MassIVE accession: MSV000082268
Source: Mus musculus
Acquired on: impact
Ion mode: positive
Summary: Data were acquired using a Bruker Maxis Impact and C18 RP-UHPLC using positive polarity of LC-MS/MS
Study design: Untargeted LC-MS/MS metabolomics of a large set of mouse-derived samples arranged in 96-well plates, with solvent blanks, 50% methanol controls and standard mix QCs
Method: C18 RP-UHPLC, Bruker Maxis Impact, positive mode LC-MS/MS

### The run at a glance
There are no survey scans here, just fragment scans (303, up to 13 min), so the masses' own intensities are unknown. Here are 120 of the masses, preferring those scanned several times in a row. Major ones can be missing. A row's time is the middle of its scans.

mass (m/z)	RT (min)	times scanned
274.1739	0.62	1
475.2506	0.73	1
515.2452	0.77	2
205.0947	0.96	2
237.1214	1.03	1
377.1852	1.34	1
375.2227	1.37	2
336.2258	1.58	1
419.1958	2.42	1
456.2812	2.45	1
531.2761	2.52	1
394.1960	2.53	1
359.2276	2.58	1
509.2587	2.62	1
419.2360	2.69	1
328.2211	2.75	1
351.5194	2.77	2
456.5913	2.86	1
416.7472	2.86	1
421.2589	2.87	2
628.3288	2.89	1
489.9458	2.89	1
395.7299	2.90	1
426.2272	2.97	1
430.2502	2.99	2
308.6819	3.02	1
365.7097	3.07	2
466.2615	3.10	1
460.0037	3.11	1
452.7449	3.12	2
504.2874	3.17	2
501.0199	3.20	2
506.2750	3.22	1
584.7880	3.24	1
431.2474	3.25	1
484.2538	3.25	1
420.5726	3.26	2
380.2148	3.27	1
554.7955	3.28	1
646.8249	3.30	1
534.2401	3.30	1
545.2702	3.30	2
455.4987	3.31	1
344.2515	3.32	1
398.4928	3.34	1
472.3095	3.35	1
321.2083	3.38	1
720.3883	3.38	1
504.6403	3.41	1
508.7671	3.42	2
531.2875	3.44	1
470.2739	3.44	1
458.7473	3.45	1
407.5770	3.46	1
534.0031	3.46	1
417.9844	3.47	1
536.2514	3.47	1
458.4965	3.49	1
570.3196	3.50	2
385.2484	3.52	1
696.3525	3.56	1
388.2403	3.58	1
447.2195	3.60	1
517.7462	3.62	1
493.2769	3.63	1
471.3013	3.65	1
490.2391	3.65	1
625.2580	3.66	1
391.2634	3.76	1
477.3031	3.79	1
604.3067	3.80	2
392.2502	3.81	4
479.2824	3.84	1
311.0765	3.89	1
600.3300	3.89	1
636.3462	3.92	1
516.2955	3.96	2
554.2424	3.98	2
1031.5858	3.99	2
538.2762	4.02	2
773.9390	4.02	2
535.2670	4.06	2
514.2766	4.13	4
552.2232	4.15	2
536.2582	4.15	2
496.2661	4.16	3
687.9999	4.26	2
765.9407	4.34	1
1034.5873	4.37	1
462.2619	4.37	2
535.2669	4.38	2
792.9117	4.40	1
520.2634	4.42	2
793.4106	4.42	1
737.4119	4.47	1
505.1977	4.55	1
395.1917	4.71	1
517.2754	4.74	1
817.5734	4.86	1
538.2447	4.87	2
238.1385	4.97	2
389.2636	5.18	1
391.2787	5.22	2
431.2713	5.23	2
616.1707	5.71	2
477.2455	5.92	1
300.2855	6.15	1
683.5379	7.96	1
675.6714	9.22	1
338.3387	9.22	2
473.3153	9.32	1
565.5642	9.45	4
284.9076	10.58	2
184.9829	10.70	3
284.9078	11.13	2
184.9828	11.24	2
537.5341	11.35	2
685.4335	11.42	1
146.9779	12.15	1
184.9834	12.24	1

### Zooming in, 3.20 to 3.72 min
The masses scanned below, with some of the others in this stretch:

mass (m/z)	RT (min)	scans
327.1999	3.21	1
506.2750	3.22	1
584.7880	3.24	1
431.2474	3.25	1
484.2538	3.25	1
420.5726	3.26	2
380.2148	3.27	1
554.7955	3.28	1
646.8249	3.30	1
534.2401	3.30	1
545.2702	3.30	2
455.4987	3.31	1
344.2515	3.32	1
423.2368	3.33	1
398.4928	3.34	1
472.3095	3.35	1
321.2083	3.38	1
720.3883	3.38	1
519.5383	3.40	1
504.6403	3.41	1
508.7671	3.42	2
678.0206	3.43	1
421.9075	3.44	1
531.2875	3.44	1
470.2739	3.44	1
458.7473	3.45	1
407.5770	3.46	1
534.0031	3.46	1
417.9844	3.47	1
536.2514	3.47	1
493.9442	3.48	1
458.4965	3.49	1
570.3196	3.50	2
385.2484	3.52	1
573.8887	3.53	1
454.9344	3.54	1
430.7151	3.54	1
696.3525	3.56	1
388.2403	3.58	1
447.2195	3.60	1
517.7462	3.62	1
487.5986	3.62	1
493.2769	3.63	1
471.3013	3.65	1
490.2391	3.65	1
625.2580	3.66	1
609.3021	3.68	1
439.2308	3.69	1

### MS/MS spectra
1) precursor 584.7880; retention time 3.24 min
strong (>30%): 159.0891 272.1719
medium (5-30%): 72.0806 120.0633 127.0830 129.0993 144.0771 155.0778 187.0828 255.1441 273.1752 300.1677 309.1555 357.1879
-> Small ions: 72.0806 C4H10N+. No confident formula. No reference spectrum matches.

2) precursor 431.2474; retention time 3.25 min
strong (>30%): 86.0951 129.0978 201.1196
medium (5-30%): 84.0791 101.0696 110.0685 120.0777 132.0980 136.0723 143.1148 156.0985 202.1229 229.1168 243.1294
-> Best ion formula, uncertain: C19H35N4O7+. The call may need more than this one scan.

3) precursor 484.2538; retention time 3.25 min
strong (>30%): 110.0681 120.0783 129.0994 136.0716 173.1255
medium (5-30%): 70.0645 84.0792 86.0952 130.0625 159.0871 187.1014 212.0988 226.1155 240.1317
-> Small ions: 86.0952 C5H12N+, 70.0645 C4H8N+. No confident formula. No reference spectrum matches.

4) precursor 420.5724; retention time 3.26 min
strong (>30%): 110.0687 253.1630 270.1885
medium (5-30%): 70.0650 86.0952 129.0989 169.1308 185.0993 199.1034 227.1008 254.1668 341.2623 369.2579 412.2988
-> Small ions: 86.0952 C5H12N+, 70.0650 C4H8N+. No confident formula. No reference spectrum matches.

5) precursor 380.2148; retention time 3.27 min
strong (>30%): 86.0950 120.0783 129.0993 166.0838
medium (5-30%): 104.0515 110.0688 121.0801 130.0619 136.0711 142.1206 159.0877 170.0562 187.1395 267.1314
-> Tentatively Thr-Leu-Phe, CC(C)CC(NC(=O)C(N)C(C)O)C(=O)NC(Cc1ccccc1)C(=O)O or a related isomer (C19H29N3O5, [M+H]+). A better scan would help confirm this. Estimated probability 0.50.
Peaks:
- 267.1314 = C13H19N2O4+
- 170.0562 = C6H8N3O3+
- 86.0950 = C5H12N+
Chance of each structure for C19H29N3O5 [M+H]+:
- 0.08 Thr-Leu-Phe, CC(C)CC(NC(=O)C(N)C(C)O)C(=O)NC(Cc1ccccc1)C(=O)O
- 0.05 Thr-Phe-Leu, CC(C)CC(NC(=O)C(Cc1ccccc1)NC(=O)C(N)C(C)O)C(=O)O
- 0.04 Thr-Phe-Ile, CCC(C)C(NC(=O)C(Cc1ccccc1)NC(=O)C(N)C(C)O)C(=O)O
- 0.03 Thr-Ile-Phe, CCC(C)C(NC(=O)C(N)C(C)O)C(=O)NC(Cc1ccccc1)C(=O)O
- 0.80 other

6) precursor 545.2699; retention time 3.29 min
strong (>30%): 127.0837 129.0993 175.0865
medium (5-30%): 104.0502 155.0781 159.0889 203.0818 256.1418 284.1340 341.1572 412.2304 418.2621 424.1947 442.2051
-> Small ions: 104.0502 C7H6N+. No confident formula. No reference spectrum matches.

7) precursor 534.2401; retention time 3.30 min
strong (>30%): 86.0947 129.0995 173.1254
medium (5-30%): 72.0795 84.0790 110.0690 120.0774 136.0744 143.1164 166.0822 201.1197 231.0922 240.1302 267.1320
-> Small ions: 72.0795 C4H10N+. No confident formula. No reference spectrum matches.

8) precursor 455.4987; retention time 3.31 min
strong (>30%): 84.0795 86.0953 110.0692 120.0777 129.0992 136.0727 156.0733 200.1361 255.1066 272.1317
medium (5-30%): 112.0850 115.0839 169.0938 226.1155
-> Small ions: 86.0953 C5H12N+, 84.0795 C5H10N+. No confident formula. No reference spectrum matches.

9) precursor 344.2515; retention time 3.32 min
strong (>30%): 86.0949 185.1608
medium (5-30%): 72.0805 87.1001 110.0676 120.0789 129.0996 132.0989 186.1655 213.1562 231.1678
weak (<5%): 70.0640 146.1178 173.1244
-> Best ion formula, uncertain: C17H34N3O4+. A better scan would help confirm this. Much of the strong signal is not assigned to this ion.

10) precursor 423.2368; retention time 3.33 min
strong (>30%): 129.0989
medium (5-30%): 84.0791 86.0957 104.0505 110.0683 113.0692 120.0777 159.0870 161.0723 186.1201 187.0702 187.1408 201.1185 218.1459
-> Small ions: 86.0957 C5H12N+. No confident formula. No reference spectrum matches.

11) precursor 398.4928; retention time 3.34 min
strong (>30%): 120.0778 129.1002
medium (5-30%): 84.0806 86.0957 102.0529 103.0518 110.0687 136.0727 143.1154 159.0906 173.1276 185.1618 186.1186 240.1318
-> Small ions: 86.0957 C5H12N+, 84.0806 C5H10N+. No confident formula. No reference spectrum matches.

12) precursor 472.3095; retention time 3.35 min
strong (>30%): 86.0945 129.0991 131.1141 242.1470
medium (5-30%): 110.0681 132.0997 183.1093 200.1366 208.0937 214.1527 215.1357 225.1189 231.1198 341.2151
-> No confident formula. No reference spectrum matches.

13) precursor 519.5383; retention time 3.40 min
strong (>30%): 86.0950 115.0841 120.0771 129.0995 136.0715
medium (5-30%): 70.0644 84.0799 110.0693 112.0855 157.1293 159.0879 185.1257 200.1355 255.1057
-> Small ions: 86.0950 C5H12N+, 84.0799 C5H10N+, 70.0644 C4H8N+. No confident formula. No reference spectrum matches.

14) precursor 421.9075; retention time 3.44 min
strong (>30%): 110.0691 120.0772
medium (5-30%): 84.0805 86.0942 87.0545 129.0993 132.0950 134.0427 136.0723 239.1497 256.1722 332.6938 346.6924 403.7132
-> Small ions: 87.0545 C3H7N2O+, 84.0805 C5H10N+. No confident formula. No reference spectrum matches.

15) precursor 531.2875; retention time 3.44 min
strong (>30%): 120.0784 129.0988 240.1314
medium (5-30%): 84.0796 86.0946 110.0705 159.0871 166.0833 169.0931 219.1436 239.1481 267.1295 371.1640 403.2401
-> Small ions: 84.0796 C5H10N+. No confident formula. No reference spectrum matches.

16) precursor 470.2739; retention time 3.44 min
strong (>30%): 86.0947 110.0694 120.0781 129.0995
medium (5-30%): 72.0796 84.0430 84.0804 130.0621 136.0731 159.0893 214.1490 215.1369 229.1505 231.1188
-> Small ions: 84.0804 C5H10N+, 72.0796 C4H10N+. No confident formula. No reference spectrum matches.

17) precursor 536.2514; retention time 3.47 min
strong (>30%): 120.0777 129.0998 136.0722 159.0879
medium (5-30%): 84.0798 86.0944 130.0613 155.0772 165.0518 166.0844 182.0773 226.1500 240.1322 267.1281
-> Small ions: 84.0798 C5H10N+. No confident formula. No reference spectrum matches.

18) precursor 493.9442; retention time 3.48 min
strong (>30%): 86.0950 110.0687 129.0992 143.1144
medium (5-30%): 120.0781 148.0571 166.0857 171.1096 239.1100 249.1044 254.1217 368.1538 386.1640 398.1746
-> No confident formula. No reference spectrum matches.

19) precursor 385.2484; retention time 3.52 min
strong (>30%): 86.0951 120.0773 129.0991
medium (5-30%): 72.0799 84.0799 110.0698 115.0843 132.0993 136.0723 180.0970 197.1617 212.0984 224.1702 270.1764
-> Small ions: 86.0951 C5H12N+, 84.0799 C5H10N+, 72.0799 C4H10N+. No confident formula. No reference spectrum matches.

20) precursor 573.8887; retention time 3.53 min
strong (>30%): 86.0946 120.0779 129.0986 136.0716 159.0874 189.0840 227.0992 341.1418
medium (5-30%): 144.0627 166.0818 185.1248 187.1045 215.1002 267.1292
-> No confident formula. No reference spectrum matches.

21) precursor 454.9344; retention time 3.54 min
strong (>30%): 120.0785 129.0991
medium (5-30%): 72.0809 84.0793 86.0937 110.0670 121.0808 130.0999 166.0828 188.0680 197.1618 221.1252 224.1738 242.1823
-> Small ions: 72.0809 C4H10N+. No confident formula. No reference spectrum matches.

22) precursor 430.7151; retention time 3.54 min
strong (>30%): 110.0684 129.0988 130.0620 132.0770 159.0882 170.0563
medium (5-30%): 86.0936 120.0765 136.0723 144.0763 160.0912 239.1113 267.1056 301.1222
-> No confident formula. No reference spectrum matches.

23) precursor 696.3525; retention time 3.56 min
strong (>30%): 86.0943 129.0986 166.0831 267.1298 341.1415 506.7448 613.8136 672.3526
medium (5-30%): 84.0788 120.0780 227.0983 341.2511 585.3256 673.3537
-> No confident formula. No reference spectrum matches.

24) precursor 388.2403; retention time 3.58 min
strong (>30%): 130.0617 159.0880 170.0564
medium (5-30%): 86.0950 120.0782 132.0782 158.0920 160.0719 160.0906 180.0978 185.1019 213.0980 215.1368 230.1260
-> Small ions: 86.0950 C5H12N+. No confident formula. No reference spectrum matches.

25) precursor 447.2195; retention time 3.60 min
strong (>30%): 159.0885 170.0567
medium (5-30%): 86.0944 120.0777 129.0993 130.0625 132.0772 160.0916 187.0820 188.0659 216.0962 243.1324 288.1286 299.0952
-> Ion C22H31N4O6+, likely [M+H]+ of C22H30N4O6; structure open. Estimated probability 0.97.
Peaks:
- 243.1324 = C11H19N2O4+
- 216.0962 = C8H14N3O4+
- 188.0659 = C6H10N3O4+
- 187.0820 = C6H11N4O3+
- 132.0772 = C4H10N3O2+
Chance of each structure for C22H30N4O6 [M+H]+:
- 0.13 CC(C)CC(NC(=O)C(CCC(=O)O)NC(=O)C(N)Cc1c[nH]c2ccccc12)C(=O)O
- 0.07 CCC(C)C(NC(=O)C(CCC(=O)O)NC(=O)C(N)Cc1c[nH]c2ccccc12)C(=O)O
- 0.80 other

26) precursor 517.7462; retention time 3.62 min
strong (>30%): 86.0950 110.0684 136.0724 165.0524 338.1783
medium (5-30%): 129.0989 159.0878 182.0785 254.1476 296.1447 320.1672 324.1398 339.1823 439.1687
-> Small ions: 86.0950 C5H12N+. No confident formula. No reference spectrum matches.

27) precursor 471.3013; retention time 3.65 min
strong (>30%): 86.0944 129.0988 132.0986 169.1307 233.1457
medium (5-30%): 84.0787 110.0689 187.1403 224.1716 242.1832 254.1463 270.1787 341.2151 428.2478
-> No confident formula. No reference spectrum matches.

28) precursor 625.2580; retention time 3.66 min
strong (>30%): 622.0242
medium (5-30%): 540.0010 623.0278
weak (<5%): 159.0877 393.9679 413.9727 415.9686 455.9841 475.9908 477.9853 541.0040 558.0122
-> Best ion formula, uncertain: C36H37N2O8+. Much of the strong signal is not assigned to this ion.

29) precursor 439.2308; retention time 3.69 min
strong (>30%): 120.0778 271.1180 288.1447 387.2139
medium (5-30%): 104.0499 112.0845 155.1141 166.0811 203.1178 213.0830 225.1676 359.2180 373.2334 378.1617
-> Best ion formula, uncertain: C22H32N4NaO4+. This ion alone may not settle the call. Estimated probability 0.64.
Peaks:
- 288.1447 = C17H19N3Na+
- 225.1676 = C9H22N4NaO+
- 213.0830 = C7H14N2NaO4+
- 203.1178 = C12H15N2O+
- 166.0811 = C4H12N3O4+
- 155.1141 = C6H16N2NaO+
- 112.0845 = C3H11N3Na+
- 104.0499 = C7H6N+

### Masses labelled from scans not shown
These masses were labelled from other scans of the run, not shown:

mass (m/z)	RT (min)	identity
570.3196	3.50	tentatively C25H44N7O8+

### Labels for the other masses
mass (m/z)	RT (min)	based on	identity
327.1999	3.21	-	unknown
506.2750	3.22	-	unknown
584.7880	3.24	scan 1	unknown
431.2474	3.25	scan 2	tentatively C19H35N4O7+
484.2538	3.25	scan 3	unknown
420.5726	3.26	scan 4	unknown
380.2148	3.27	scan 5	tentatively Thr-Leu-Phe or an isomer, C19H29N3O5 [M+H]+
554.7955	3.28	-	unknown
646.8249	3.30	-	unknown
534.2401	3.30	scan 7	unknown
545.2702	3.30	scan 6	unknown
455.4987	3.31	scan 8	unknown
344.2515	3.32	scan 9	tentatively C17H34N3O4+ (the spectrum may be mixed)
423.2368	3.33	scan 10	unknown
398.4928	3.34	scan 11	unknown
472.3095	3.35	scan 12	unknown
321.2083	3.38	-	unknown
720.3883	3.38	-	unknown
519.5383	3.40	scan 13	unknown
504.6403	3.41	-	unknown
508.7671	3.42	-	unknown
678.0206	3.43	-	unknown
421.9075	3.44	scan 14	unknown
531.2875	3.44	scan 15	unknown
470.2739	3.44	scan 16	unknown
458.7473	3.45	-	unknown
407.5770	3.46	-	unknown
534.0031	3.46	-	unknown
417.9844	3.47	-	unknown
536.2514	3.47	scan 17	unknown
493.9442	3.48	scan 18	unknown
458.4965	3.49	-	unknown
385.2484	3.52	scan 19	unknown
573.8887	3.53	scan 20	unknown
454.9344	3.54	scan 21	unknown
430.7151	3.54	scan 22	unknown
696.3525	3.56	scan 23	unknown
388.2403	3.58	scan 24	unknown
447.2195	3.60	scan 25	probably C22H30N4O6 [M+H]+
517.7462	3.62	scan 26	unknown
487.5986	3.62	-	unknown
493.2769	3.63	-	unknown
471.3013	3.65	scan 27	unknown
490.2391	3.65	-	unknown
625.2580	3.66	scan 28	tentatively C36H37N2O8+ (the spectrum may be mixed)
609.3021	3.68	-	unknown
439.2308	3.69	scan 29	tentatively C22H32N4NaO4+